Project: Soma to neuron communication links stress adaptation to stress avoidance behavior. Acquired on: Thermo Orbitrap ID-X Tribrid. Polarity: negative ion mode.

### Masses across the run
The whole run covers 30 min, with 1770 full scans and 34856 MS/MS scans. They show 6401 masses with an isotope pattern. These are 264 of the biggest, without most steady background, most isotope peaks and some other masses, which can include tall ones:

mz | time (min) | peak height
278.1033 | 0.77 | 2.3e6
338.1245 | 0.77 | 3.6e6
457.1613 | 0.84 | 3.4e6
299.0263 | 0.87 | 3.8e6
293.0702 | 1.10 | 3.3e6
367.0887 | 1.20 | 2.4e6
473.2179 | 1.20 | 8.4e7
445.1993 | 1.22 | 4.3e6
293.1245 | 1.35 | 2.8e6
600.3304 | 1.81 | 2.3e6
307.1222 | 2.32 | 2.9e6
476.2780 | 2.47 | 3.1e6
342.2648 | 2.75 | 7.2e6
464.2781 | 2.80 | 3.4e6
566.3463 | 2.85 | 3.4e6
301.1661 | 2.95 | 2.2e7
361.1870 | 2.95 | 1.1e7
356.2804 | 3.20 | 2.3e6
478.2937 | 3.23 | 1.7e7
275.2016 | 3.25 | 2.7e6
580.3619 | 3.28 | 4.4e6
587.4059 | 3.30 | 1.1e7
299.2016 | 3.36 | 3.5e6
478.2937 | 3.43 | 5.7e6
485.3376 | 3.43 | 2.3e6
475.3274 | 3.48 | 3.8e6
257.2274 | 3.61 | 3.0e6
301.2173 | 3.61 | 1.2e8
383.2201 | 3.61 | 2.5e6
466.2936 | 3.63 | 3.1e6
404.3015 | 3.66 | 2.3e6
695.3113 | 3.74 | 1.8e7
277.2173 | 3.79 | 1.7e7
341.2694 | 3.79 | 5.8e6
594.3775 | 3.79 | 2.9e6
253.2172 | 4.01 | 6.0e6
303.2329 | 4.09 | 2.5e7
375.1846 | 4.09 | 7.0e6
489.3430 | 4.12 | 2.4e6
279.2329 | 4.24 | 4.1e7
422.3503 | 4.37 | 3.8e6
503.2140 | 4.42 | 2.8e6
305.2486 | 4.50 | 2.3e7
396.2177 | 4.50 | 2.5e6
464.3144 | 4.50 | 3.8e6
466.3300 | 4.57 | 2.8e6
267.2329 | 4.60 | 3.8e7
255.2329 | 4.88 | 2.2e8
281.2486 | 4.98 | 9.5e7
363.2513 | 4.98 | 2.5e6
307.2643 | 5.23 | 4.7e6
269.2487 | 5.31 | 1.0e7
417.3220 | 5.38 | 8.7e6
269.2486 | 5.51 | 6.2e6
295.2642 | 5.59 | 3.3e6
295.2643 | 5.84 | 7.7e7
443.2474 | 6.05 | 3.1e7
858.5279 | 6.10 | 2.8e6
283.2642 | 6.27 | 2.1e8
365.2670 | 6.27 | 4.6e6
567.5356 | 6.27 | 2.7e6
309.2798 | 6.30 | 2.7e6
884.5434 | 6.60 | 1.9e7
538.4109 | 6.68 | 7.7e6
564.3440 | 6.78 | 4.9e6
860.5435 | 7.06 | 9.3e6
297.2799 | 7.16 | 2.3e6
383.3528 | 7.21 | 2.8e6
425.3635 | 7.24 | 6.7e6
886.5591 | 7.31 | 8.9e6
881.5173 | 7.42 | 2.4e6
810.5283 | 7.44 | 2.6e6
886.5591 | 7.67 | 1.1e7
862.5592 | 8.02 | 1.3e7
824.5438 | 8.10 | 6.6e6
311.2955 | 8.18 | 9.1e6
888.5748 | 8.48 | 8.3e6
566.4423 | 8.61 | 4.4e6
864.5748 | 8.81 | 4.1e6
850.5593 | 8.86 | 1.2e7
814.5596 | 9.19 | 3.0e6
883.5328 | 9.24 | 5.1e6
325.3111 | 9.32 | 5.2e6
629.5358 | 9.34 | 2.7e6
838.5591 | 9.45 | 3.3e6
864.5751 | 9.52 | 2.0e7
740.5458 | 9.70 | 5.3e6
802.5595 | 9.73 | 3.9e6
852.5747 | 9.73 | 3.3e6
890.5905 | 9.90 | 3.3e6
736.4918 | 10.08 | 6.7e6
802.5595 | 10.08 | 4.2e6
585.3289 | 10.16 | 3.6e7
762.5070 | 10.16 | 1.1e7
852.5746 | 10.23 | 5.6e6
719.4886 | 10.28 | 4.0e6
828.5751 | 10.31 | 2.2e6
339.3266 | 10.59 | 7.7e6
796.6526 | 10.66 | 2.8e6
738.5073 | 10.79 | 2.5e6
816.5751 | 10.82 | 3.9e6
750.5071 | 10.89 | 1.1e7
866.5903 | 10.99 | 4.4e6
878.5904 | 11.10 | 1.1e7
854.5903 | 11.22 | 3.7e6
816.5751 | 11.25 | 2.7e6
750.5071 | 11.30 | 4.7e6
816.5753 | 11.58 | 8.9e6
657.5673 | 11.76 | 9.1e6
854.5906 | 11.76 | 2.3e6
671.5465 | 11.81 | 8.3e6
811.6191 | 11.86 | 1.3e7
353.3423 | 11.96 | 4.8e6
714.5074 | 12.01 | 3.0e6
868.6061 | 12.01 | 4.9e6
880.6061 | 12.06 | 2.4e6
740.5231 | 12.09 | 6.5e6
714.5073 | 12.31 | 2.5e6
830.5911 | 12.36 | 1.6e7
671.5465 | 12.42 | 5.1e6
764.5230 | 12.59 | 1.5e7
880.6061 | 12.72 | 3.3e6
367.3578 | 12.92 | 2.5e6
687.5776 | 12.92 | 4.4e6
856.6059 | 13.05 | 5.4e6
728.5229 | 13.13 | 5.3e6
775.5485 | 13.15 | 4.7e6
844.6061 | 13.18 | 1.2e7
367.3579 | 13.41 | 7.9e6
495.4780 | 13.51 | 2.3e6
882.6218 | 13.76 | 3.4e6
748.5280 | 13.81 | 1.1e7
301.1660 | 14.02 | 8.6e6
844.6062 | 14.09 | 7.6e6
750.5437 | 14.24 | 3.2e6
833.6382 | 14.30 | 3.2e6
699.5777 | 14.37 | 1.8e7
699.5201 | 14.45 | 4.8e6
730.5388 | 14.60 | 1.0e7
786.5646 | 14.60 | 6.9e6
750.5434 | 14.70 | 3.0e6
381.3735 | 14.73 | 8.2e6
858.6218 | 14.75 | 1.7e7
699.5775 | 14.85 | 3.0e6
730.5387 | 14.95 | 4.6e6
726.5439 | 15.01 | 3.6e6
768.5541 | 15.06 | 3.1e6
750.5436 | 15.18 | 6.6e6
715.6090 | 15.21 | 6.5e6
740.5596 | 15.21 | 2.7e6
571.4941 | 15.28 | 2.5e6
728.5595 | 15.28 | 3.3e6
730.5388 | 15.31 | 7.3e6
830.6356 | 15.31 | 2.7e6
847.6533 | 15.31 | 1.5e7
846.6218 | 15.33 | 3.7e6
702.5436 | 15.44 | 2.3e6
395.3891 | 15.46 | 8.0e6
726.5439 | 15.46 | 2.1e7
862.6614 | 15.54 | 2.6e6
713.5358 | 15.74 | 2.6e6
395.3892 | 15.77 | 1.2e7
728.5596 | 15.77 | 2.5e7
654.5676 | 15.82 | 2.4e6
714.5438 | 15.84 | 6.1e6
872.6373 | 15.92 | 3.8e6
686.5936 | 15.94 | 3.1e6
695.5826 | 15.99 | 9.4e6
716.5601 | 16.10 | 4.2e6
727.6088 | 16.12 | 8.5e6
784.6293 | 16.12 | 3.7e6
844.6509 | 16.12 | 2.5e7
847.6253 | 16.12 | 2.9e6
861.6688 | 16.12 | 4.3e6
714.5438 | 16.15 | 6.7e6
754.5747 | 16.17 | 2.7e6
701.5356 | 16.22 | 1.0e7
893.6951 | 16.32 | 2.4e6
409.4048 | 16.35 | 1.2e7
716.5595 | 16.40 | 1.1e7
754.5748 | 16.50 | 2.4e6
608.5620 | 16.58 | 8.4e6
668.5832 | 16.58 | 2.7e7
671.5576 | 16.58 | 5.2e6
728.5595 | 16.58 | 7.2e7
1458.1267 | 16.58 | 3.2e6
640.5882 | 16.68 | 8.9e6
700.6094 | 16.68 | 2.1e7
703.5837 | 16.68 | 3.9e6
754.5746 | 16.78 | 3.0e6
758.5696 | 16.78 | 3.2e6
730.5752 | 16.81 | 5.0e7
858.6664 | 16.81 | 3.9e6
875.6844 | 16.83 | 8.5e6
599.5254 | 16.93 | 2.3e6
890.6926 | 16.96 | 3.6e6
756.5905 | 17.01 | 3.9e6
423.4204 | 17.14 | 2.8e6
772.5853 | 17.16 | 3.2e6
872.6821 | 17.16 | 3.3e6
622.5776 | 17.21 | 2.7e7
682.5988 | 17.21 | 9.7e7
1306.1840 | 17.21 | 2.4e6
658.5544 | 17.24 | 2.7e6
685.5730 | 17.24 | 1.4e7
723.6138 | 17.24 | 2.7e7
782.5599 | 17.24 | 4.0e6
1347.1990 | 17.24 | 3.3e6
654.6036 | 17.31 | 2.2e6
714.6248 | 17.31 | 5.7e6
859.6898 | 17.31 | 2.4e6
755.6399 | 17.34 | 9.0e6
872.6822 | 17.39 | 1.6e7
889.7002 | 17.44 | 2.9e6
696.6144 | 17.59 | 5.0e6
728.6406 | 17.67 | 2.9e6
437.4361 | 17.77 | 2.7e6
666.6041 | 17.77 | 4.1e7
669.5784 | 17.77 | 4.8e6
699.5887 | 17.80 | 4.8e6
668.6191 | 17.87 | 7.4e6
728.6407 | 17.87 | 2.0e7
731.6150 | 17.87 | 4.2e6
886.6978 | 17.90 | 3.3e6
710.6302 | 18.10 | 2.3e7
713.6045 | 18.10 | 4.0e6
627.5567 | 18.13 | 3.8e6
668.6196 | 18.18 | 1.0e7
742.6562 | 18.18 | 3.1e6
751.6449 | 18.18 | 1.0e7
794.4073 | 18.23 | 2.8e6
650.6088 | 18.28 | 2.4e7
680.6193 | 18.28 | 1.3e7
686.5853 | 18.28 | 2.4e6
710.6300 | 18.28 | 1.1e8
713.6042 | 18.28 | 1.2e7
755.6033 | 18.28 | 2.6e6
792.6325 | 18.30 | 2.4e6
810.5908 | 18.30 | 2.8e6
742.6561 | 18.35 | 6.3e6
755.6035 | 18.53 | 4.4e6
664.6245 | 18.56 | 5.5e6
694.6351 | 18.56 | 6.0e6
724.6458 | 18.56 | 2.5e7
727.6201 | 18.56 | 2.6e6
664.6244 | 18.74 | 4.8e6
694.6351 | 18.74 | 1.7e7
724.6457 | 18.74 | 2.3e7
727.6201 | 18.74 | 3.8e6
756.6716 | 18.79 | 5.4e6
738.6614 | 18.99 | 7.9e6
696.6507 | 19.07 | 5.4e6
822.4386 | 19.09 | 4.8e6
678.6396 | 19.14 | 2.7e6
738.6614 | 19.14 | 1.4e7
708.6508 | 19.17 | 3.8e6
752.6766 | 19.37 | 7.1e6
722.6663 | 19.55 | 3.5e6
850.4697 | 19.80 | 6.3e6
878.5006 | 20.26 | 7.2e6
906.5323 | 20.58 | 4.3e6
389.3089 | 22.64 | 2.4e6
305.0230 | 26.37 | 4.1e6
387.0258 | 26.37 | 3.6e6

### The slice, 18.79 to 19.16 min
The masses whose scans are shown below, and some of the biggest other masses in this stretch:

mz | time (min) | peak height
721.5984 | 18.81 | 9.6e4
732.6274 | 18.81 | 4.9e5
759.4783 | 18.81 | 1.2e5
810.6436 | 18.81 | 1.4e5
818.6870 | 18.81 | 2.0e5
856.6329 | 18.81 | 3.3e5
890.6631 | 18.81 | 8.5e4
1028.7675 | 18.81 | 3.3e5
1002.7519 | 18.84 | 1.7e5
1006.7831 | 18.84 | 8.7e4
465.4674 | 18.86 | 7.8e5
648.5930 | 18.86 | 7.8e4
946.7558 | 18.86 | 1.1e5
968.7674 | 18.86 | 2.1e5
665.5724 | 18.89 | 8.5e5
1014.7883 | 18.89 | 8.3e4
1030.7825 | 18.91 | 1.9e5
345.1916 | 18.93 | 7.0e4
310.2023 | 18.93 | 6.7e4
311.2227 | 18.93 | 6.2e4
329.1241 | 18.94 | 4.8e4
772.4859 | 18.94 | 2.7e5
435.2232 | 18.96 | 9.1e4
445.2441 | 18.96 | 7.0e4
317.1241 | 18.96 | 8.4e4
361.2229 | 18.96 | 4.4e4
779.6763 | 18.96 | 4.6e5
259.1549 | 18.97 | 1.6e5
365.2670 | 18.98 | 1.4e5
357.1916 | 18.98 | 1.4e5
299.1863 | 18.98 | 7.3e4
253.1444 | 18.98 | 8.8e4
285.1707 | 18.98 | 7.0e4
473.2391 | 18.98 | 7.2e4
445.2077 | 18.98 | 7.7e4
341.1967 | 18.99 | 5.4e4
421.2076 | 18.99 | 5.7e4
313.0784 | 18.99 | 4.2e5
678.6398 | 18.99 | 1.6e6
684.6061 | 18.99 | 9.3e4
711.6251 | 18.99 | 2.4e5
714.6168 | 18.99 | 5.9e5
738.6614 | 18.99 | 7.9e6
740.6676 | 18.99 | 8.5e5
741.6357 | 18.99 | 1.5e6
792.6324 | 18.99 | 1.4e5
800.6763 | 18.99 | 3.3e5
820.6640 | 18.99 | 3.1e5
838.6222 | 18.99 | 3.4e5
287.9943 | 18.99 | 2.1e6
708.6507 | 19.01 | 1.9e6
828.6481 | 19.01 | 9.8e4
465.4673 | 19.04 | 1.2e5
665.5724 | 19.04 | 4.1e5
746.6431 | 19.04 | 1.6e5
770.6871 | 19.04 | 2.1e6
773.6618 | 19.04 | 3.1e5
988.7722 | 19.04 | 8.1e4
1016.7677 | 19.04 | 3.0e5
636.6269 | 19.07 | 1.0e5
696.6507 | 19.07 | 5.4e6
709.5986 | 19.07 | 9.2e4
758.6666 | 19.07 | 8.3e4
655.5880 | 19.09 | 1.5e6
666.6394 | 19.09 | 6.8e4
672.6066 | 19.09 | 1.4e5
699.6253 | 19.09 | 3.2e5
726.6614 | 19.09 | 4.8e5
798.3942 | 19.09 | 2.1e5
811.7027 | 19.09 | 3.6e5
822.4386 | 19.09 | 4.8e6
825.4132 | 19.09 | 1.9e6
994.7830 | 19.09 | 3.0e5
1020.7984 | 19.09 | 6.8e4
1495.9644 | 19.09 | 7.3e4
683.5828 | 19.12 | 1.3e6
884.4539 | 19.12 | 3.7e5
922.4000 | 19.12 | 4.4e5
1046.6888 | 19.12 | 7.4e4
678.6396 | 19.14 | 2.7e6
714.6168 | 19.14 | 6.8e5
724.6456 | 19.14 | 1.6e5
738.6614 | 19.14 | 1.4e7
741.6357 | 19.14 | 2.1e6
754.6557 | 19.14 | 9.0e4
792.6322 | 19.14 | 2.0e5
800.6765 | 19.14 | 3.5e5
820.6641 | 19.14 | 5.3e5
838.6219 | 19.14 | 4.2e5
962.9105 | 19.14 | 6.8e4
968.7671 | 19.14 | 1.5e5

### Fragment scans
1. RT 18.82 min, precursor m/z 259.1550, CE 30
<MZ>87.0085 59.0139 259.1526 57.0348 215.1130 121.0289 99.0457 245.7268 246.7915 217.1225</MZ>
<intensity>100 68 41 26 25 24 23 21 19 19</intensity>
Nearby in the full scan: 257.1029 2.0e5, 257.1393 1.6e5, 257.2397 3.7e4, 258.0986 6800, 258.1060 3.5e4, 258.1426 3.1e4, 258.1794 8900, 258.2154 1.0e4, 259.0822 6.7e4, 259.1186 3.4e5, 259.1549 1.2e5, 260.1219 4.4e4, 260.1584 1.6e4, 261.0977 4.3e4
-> Ion formula C13H23O5-; adduct and structure open. (p = 1.00).
Fragment ions: 259.1526 C13H23O5- precursor; 121.0289 C7H5O2-; 99.0457 C5H7O2-; 87.0085 C3H3O3-; 59.0139 C2H3O2-; 57.0348 C3H5O-

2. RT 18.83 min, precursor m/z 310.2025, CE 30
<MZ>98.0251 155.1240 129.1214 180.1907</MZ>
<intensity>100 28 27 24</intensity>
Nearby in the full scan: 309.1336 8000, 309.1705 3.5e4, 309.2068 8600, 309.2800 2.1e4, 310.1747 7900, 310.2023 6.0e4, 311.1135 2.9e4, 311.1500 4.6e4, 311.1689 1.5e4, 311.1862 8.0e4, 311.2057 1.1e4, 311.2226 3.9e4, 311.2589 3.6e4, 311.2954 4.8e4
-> Ion formula probably C17H28NO4-. This scan alone may not settle the call. (p = 0.88).
Fragment ions: 98.0251 C4H4NO2-

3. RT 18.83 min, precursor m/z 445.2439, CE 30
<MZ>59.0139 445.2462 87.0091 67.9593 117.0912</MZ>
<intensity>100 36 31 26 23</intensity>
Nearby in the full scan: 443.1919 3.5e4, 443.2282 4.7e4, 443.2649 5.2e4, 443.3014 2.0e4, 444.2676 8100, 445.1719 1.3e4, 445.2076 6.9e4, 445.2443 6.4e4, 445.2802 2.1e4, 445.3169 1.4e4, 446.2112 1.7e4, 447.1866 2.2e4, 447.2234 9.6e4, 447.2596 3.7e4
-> Ion formula probably C22H37O9-. (p = 0.51) The spectrum may be mixed.
Fragment ions: 445.2462 C22H37O9- precursor; 117.0912 C6H13O2-; 87.0091 C3H3O3-; 59.0139 C2H3O2-

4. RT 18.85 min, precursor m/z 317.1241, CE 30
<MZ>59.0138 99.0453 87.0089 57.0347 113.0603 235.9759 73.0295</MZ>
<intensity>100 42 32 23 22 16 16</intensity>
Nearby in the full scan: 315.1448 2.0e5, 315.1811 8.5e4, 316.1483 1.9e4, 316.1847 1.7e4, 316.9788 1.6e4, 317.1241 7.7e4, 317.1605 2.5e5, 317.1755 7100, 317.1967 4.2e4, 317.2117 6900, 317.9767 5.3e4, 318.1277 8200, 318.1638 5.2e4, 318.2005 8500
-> Ion formula probably C14H21O8-. (p = 0.57) The spectrum may be mixed.
Fragment ions: 113.0603 C6H9O2-; 99.0453 C5H7O2-; 87.0089 C3H3O3-; 73.0295 C3H5O2-; 59.0138 C2H3O2-; 57.0347 C3H5O-

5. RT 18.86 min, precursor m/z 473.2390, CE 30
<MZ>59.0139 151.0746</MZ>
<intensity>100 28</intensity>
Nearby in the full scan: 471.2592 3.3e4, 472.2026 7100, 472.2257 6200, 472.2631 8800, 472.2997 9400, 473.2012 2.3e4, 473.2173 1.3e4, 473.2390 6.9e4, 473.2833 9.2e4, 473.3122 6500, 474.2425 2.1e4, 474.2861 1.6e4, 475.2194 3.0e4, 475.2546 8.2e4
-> Ion formula probably C23H37O10-. Another ion of the same compound would help confirm this. (p = 0.52) The spectrum may be mixed.
Fragment ions: 59.0139 C2H3O2-

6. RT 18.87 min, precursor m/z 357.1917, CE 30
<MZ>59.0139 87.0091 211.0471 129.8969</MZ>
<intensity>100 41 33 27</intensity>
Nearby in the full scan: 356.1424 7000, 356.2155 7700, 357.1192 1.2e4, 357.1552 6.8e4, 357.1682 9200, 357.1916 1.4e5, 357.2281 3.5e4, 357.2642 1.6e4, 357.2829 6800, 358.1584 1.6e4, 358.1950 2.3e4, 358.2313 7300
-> Ion formula C18H29O7-; adduct and structure open. (p = 0.94).
Fragment ions: 87.0091 C3H3O3-; 59.0139 C2H3O2-

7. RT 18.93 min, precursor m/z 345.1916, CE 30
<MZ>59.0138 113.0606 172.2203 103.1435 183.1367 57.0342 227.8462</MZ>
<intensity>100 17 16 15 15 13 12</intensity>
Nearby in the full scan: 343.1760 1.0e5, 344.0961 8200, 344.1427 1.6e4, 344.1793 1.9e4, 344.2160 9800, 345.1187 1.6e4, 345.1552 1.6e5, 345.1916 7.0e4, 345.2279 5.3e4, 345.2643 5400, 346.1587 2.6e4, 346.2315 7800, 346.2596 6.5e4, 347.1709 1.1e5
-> Ion formula probably C17H29O7-. (p = 0.67) The spectrum may be mixed.
Fragment ions: 113.0606 C6H9O2-; 59.0138 C2H3O2-; 57.0342 C3H5O-

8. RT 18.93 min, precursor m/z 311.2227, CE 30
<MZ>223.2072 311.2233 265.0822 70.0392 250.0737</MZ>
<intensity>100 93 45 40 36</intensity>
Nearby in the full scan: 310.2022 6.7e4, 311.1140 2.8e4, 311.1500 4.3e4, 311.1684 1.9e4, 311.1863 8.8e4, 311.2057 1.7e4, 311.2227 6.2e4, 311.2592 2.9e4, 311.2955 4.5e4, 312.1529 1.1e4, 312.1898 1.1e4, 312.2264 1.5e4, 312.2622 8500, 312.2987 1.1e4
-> Ion formula probably C18H31O4-. The spectrum may be mixed.

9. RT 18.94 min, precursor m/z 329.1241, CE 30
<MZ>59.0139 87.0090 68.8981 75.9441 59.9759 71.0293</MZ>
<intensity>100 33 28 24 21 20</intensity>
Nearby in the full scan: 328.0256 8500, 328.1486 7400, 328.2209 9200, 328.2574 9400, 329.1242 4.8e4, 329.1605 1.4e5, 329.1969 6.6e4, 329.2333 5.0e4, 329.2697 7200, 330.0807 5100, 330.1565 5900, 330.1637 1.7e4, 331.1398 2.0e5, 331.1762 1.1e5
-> Ion formula probably C15H21O8-. This scan alone may not settle the call. (p = 0.87) The spectrum may be mixed.
Fragment ions: 87.0090 C3H3O3-; 59.0139 C2H3O2-

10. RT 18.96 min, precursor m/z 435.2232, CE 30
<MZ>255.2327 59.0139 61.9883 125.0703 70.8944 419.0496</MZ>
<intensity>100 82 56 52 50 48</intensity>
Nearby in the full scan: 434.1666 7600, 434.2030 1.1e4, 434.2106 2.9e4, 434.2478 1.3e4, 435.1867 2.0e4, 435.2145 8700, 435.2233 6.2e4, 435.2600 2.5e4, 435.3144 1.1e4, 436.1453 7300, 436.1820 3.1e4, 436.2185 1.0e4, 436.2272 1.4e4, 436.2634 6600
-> Ion formula probably C20H35O10-. Another ion of the same compound would help confirm this. Some main peaks are unassigned, so the spectrum may be mixed. The spectrum may be mixed.

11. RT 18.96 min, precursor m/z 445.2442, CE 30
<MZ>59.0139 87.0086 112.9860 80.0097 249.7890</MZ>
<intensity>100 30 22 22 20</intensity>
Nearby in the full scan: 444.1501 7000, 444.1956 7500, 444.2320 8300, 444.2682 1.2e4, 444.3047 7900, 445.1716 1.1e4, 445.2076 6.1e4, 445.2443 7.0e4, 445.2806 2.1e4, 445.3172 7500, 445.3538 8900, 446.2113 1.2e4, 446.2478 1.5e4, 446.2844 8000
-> Ion formula probably C22H37O9-. This scan alone may not settle the call. (p = 0.74) The spectrum may be mixed.
Fragment ions: 87.0086 C3H3O3-; 59.0139 C2H3O2-

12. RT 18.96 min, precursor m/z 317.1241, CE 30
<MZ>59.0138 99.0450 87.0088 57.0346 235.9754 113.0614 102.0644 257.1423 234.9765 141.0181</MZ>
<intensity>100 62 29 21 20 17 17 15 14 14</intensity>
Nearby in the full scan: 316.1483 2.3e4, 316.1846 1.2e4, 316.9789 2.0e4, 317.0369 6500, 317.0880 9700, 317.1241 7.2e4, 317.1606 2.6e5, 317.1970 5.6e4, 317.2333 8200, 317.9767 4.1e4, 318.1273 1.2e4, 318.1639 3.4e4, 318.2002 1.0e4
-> Ion formula probably C14H21O8-. This scan alone may not settle the call. (p = 0.82) The spectrum may be mixed.
Fragment ions: 113.0614 C6H9O2-; 99.0450 C5H7O2-; 87.0088 C3H3O3-; 59.0138 C2H3O2-; 57.0346 C3H5O-

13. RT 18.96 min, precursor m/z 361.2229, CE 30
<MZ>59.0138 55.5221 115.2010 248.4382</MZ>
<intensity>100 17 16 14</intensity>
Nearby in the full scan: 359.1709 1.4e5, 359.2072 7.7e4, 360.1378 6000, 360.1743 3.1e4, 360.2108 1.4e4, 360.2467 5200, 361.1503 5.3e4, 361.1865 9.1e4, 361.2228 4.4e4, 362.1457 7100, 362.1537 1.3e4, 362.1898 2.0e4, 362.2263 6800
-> Ion formula C18H33O7-; adduct and structure open. This scan alone may not settle the call. (p = 0.97) The spectrum may be mixed.
Fragment ions: 59.0138 C2H3O2-

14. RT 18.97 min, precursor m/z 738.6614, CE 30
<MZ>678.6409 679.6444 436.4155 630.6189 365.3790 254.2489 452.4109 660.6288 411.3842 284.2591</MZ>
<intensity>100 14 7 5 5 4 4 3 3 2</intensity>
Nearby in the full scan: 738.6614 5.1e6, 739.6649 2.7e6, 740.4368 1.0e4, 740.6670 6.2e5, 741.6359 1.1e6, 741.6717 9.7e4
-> Ion formula C45H88NO6-; adduct and structure open. (p = 0.99). Class: Sphingolipids.
Fragment ions: 678.6409 C43H84NO4- loss of C2H4O2; 630.6189 C42H80NO2-; 436.4155 C28H54NO2-; 365.3790 C25H49O-; 254.2489 C16H32NO-

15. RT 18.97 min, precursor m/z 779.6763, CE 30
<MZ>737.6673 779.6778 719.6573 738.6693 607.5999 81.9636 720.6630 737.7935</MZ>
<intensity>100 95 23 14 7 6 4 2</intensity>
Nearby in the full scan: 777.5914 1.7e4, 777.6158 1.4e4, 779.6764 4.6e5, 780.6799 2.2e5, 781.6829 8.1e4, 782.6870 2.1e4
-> Ion formula probably C48H91O7-. (p = 0.57).
Fragment ions: 779.6778 C48H91O7- precursor; 737.6673 C46H89O6- loss of C2H2O; 719.6573 C46H87O5- loss of C2H4O2

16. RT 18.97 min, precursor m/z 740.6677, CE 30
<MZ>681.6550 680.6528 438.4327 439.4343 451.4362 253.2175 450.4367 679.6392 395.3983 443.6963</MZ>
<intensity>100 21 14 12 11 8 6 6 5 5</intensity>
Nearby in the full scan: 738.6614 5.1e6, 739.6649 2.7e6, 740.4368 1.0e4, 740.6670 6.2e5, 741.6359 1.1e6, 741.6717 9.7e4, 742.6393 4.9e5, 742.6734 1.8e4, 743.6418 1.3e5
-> Ion formula probably C45H88NO6-. The selected precursor is its M+2 isotope peak.

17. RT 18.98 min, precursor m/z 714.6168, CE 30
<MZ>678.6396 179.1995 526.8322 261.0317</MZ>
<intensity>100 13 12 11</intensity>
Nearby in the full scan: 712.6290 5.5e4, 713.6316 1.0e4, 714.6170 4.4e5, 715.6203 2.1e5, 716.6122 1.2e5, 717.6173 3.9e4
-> Appears at about the same time as scan 14, and together they fit one molecule, C43H85NO4, as [M+CH3COO]- there and [M+Cl]- here. The ion is then C43H85ClNO4-.
Fragment ions: 678.6396 C43H84NO4- loss of HCl

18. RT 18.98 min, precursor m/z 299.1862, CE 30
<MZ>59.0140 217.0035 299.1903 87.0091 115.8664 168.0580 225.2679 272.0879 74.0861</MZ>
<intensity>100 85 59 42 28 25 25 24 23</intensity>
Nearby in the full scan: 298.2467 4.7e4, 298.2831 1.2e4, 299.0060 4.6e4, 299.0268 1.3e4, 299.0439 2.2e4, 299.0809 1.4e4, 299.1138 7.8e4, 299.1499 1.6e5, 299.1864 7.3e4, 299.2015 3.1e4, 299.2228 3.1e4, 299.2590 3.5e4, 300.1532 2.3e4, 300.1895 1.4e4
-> Not annotated. The spectrum may be mixed.

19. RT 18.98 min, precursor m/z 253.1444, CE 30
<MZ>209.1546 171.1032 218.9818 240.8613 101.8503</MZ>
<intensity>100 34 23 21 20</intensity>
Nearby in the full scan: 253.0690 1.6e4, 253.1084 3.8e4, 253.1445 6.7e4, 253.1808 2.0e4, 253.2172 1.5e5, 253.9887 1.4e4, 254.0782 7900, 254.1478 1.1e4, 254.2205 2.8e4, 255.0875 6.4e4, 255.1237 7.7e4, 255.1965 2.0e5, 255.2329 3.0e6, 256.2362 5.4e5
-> C14H21O4-; most likely C14H22O4 as [M-H]-. No structure assigned. (p = 0.83) The spectrum may be mixed.
Structure candidates for C14H22O4 [M-H]-, most likely first: 26% C=C1C(=O)OC(CCCCCCCC)C1C(=O)O; 6% 4-methyl-2-octyl-5-oxo-2H-furan-3-carboxylic acid, CCCCCCCCC1OC(=O)C(C)=C1C(=O)O; 68% something else
Fragment ions: 209.1546 C13H21O2- loss of CO2; 171.1032 C9H15O3- loss of C5H6O

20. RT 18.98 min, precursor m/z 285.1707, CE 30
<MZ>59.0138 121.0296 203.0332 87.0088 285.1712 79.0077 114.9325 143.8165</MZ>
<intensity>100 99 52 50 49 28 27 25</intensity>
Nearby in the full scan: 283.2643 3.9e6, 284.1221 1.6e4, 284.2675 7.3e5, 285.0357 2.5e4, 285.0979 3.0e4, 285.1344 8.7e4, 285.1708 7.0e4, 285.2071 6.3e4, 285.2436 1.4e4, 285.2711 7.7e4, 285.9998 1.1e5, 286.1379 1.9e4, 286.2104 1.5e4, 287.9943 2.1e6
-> Ion formula probably C15H25O5-. (p = 0.57) The spectrum may be mixed.
Fragment ions: 285.1712 C15H25O5- precursor; 121.0296 C7H5O2-; 87.0088 C3H3O3-; 59.0138 C2H3O2-

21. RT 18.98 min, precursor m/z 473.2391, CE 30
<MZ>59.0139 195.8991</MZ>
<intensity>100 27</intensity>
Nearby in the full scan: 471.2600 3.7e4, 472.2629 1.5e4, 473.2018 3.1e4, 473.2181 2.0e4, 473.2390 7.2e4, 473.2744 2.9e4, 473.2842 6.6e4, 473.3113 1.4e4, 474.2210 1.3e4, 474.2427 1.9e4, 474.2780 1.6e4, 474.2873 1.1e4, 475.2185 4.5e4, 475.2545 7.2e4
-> Ion formula probably C23H37O10-. Another ion of the same compound would help confirm this. (p = 0.65) The spectrum may be mixed.
Fragment ions: 59.0139 C2H3O2-

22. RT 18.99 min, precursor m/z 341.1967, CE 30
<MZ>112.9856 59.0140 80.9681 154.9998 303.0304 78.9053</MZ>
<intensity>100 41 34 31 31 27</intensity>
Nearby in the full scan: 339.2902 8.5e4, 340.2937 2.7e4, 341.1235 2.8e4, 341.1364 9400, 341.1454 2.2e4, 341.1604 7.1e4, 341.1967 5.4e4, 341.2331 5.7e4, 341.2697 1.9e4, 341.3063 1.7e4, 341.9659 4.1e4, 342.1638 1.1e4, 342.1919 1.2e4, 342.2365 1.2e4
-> Ion formula probably C18H29O6-. This scan alone may not settle the call. Some main peaks are unassigned, so the spectrum may be mixed. The spectrum may be mixed.

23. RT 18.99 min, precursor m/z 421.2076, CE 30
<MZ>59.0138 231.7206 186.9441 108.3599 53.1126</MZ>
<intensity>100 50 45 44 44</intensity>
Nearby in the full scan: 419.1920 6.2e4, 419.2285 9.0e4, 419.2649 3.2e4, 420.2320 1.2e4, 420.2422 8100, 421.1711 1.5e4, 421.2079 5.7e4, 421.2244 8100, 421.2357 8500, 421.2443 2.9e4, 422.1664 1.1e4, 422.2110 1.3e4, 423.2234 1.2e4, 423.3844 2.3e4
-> Ion formula C19H33O10-; adduct and structure open. Another ion of the same compound would help confirm this. Some main peaks are unassigned, so the spectrum may be mixed. The spectrum may be mixed.

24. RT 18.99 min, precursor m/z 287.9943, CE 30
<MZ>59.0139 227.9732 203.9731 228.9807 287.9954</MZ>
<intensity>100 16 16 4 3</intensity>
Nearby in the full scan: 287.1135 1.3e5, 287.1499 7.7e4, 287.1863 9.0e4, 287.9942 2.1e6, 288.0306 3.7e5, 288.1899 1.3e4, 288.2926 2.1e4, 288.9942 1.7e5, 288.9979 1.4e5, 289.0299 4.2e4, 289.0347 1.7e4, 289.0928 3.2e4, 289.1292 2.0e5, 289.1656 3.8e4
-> Losses from the precursor: C2H4O2 to 227.9732. Tentative formulas, best first: C8H8N3O5P2- 0.64. The first would be C8H9N3O5P2 as [M-H]-. If C8H8N3O5P2-: peaks explained: 227.9732 C6H4N3O3P2-, 203.9731 C4H4N3O3P2-, 59.0139 C2H3O2-.

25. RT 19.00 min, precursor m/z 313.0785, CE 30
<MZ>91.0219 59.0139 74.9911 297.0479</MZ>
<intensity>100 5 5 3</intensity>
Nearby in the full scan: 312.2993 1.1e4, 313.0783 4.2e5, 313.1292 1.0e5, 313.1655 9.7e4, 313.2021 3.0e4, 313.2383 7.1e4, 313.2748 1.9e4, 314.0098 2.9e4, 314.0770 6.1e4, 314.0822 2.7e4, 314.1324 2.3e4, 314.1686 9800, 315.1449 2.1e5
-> Tentative formulas, best first: C11H21O6S2- 0.57. The first would be C11H22O6S2 as [M-H]-. If C11H21O6S2-: fragments: 91.0219 C3H7OS-, 74.9911 C2H3OS-, 59.0139 C2H3O2-.

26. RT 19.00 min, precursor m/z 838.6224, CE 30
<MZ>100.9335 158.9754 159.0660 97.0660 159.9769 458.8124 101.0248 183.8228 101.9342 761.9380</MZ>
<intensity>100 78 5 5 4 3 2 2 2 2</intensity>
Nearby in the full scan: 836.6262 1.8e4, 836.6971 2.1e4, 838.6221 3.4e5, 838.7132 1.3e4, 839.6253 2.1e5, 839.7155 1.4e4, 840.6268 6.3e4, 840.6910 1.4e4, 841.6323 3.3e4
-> Not annotated.

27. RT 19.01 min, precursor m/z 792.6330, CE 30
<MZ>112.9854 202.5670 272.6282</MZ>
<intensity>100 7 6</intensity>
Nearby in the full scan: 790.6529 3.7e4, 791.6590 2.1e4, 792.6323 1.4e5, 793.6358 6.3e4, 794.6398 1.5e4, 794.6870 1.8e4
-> Appears at about the same time as scan 14, and together they fit one molecule, C43H85NO4, as [M+CH3COO]- there and [M+CF3COO]- here. From this scan alone: Ion formula probably C45H87NNaO8-. Another ion of the same compound would help confirm this. (p = 0.80).
Fragment ions: 112.9854 C2H2NaO4-

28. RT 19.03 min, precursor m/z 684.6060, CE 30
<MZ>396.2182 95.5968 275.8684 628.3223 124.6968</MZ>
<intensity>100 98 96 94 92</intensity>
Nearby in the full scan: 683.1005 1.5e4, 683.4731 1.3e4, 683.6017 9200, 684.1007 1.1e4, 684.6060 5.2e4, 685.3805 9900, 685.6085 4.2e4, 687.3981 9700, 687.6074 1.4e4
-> Ion formula probably C42H83ClNO3-. Another ion of the same compound would help confirm this. Some main peaks are unassigned, so the spectrum may be mixed.

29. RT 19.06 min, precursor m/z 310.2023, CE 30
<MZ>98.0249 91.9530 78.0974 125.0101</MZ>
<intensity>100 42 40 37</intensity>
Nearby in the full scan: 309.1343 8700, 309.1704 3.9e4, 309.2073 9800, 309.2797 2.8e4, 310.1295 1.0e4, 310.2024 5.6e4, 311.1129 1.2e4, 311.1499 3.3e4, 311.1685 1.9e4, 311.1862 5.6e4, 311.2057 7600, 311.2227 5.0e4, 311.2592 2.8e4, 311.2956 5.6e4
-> Ion formula probably C17H28NO4-. This scan alone may not settle the call. Some main peaks are unassigned, so the spectrum may be mixed.

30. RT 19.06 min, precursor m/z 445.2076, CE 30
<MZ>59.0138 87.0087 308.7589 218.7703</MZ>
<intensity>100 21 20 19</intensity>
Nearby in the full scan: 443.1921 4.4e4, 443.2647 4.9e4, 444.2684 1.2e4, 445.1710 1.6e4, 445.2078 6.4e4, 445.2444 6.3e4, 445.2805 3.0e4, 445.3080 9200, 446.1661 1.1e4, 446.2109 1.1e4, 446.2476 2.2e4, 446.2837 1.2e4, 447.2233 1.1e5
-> Ion formula probably C21H33O10-. Another ion of the same compound would help confirm this. (p = 0.81) The spectrum may be mixed.
Fragment ions: 87.0087 C3H3O3-; 59.0138 C2H3O2-

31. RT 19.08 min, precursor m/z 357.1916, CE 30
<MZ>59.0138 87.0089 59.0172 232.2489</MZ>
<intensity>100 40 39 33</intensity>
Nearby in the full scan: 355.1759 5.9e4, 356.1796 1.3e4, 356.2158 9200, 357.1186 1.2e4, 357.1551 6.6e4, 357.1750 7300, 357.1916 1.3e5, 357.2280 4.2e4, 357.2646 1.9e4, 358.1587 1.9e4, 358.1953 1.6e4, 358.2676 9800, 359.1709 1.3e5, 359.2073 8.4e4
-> Ion formula C18H29O7-; adduct and structure open. (p = 0.93).
Fragment ions: 87.0089 C3H3O3-; 59.0138 C2H3O2-

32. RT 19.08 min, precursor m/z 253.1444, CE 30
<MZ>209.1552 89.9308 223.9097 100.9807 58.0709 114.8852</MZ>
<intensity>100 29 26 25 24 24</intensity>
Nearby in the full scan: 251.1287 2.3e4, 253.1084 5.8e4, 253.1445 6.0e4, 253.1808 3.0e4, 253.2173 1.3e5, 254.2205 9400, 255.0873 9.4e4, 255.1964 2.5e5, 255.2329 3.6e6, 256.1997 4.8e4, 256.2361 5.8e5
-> C14H21O4-; most likely C14H22O4 as [M-H]-. No structure assigned. The spectrum may be mixed.

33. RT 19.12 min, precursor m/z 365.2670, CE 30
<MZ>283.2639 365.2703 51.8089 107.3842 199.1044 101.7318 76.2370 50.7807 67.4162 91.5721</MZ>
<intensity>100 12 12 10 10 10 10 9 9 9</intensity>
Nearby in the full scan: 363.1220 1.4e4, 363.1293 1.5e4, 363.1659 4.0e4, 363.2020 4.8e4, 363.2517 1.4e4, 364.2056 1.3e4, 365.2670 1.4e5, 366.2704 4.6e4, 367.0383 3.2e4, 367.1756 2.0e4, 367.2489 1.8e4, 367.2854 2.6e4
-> Ion formula probably C20H38NaO4-. Another ion of the same compound would help confirm this. (p = 0.66).
Fragment ions: 365.2703 C20H38NaO4- precursor; 283.2639 C18H35O2- loss of C2H3NaO2

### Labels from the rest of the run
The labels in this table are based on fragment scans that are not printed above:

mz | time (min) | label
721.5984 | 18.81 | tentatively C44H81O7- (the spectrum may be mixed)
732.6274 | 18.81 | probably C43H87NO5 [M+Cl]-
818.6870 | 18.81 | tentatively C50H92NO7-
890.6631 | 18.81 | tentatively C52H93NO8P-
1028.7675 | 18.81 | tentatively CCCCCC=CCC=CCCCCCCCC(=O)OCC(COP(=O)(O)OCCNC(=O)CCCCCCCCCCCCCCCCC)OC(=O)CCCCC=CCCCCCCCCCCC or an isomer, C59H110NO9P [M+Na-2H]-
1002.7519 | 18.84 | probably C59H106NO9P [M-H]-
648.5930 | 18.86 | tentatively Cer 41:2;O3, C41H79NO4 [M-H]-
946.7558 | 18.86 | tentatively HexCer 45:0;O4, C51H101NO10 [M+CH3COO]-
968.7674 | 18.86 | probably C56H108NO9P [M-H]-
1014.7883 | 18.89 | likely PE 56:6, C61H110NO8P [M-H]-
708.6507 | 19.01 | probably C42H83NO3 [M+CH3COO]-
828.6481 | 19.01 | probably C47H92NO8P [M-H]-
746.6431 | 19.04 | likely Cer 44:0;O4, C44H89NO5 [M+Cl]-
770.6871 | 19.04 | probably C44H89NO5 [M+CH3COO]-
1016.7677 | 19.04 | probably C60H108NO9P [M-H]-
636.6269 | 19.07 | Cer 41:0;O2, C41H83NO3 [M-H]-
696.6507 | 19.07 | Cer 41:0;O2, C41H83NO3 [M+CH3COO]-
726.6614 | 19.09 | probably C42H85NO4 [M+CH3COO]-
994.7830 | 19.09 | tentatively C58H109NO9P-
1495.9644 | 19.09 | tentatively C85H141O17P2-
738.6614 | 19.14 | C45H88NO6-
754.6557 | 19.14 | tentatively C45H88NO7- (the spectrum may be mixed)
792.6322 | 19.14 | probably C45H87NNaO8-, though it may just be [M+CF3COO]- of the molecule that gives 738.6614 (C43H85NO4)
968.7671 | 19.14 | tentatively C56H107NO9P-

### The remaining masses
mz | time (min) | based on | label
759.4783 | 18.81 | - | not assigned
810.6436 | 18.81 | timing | probably [M+CF3COO]- of the molecule that gives 732.6274 (C43H87NO5)
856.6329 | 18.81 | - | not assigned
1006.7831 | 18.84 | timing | probably [M-H]- of the molecule that gives 1028.7675 (C59H110NO9P)
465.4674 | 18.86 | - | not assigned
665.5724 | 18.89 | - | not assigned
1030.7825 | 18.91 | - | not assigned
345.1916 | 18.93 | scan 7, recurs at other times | tentatively C17H29O7- (the spectrum may be mixed) (perhaps background, or a peak's tail)
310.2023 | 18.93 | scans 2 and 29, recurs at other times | tentatively C17H28NO4- (perhaps background, or a peak's tail)
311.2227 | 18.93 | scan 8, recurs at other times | tentatively C18H31O4- (the spectrum may be mixed) (perhaps background, or a peak's tail)
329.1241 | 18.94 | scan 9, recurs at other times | tentatively C15H21O8- (the spectrum may be mixed) (perhaps background, or a peak's tail)
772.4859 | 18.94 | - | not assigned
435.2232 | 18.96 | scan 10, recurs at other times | tentatively C20H35O10- (the spectrum may be mixed) (perhaps background, or a peak's tail)
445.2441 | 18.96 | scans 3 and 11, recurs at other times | tentatively C22H37O9- (the spectrum may be mixed) (perhaps background, or a peak's tail)
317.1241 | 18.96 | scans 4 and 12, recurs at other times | tentatively C14H21O8- (the spectrum may be mixed) (perhaps background, or a peak's tail)
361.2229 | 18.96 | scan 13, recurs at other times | probably C18H33O7- (the spectrum may be mixed) (perhaps background, or a peak's tail)
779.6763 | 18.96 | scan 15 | tentatively C48H91O7-
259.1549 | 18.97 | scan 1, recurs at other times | C13H23O5- (perhaps background, or a peak's tail)
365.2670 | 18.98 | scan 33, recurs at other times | tentatively C20H38NaO4- (perhaps background, or a peak's tail)
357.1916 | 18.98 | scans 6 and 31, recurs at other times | C18H29O7- (perhaps background, or a peak's tail)
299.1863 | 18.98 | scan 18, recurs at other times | not assigned (perhaps background, or a peak's tail)
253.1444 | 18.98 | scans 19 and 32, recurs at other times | probably C14H22O4 [M-H]- (the spectrum may be mixed) (perhaps background, or a peak's tail)
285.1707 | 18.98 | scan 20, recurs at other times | tentatively C15H25O5- (the spectrum may be mixed) (perhaps background, or a peak's tail)
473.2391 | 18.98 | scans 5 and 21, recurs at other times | tentatively C23H37O10- (the spectrum may be mixed) (perhaps background, or a peak's tail)
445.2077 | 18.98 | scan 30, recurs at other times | tentatively C21H33O10- (the spectrum may be mixed) (perhaps background, or a peak's tail)
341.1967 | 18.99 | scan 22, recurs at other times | tentatively C18H29O6- (the spectrum may be mixed) (perhaps background, or a peak's tail)
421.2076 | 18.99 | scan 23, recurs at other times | probably C19H33O10- (the spectrum may be mixed) (perhaps background, or a peak's tail)
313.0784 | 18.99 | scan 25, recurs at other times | not assigned (perhaps background, or a peak's tail)
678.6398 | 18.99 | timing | probably [M-H]- of the molecule that gives 738.6614 (C43H85NO4)
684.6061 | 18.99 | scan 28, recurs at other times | tentatively C42H83ClNO3- (the spectrum may be mixed) (perhaps background, or a peak's tail)
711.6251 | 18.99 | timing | probably [M+NO3]- of the molecule that gives 708.6507 (C42H83NO3)
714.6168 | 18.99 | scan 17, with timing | probably [M+Cl]- of the molecule that gives 738.6614 (C43H85NO4)
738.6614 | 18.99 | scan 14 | C45H88NO6-, which with 678.6398, 714.6168 and 741.6357 fits [M+CH3COO]- of C43H85NO4
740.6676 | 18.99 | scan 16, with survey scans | probably an isotope peak of 738.6614
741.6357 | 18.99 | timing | probably [M+NO3]- of the molecule that gives 738.6614 (C43H85NO4)
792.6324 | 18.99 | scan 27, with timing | tentatively C45H87NNaO8-, though it may just be [M+CF3COO]- of the molecule that gives 738.6614 (C43H85NO4)
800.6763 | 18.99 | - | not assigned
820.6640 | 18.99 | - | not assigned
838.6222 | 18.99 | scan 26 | not assigned
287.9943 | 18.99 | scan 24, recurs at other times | not assigned (perhaps background, or a peak's tail)
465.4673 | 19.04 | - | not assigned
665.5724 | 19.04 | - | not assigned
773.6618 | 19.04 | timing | probably [M+NO3]- of the molecule that gives 746.6431 (likely Cer 44:0;O4)
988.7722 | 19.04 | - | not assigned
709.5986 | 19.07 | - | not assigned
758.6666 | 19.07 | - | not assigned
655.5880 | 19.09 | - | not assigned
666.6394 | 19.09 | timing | probably [M-H]- of the molecule that gives 726.6614 (C42H85NO4)
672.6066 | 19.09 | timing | probably [M+Cl]- of the molecule that gives 696.6507 (Cer 41:0;O2)
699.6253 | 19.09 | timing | probably [M+NO3]- of the molecule that gives 696.6507 (Cer 41:0;O2)
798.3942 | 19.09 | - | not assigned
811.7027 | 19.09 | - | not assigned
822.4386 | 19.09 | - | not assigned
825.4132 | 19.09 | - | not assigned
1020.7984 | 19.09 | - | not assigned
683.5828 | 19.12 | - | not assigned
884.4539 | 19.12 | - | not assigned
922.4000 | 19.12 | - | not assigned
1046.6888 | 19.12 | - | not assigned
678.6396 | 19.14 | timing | probably [M-H]- of the molecule that gives 738.6614 (C43H85NO4)
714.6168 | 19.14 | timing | probably [M+Cl]- of the molecule that gives 738.6614 (C43H85NO4)
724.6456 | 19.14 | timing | probably [M+HCOO]- of the molecule that gives 738.6614 (C43H85NO4)
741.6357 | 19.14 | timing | probably [M+NO3]- of the molecule that gives 738.6614 (C43H85NO4)
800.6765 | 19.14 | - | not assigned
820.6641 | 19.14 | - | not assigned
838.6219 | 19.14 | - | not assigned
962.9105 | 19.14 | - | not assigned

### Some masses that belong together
- At 18.81 min, 2 masses probably come from one molecule, tentatively CCCCCC=CCC=CCCCCCCCC(=O)OCC(COP(=O)(O)OCCNC(=O)CCCCCCCCCCCCCCCCC)OC(=O)CCCCC=CCCCCCCCCCCC or an isomer (C59H110NO9P): 1028.7675 [M+Na-2H]- and 1006.7831 [M-H]-.
- At 18.81 min, 2 masses probably come from one molecule, C43H87NO5: 732.6274 [M+Cl]- and 810.6436 [M+CF3COO]-.
- At 18.99 min, 4 masses probably come from one molecule, C43H85NO4: 738.6614 [M+CH3COO]-, 678.6398 [M-H]-, 714.6168 [M+Cl]- and 741.6357 [M+NO3]-.
- At 19.01 min, 2 masses probably come from one molecule, C42H83NO3: 708.6507 [M+CH3COO]- and 711.6251 [M+NO3]-.
- At 19.04 min, 2 masses probably come from one molecule, likely Cer 44:0;O4 (C44H89NO5): 746.6431 [M+Cl]- and 773.6618 [M+NO3]-.
- At 19.07 min, 3 masses probably come from one molecule, Cer 41:0;O2 (C41H83NO3): 696.6507 [M+CH3COO]-, 672.6066 [M+Cl]- and 699.6253 [M+NO3]-.
- At 19.09 min, 2 masses probably come from one molecule, C42H85NO4: 726.6614 [M+CH3COO]- and 666.6394 [M-H]-.
- At 19.14 min, 5 masses probably come from one molecule, C43H85NO4: 738.6614 [M+CH3COO]-, 678.6396 [M-H]-, 724.6456 [M+HCOO]-, 714.6168 [M+Cl]- and 741.6357 [M+NO3]-.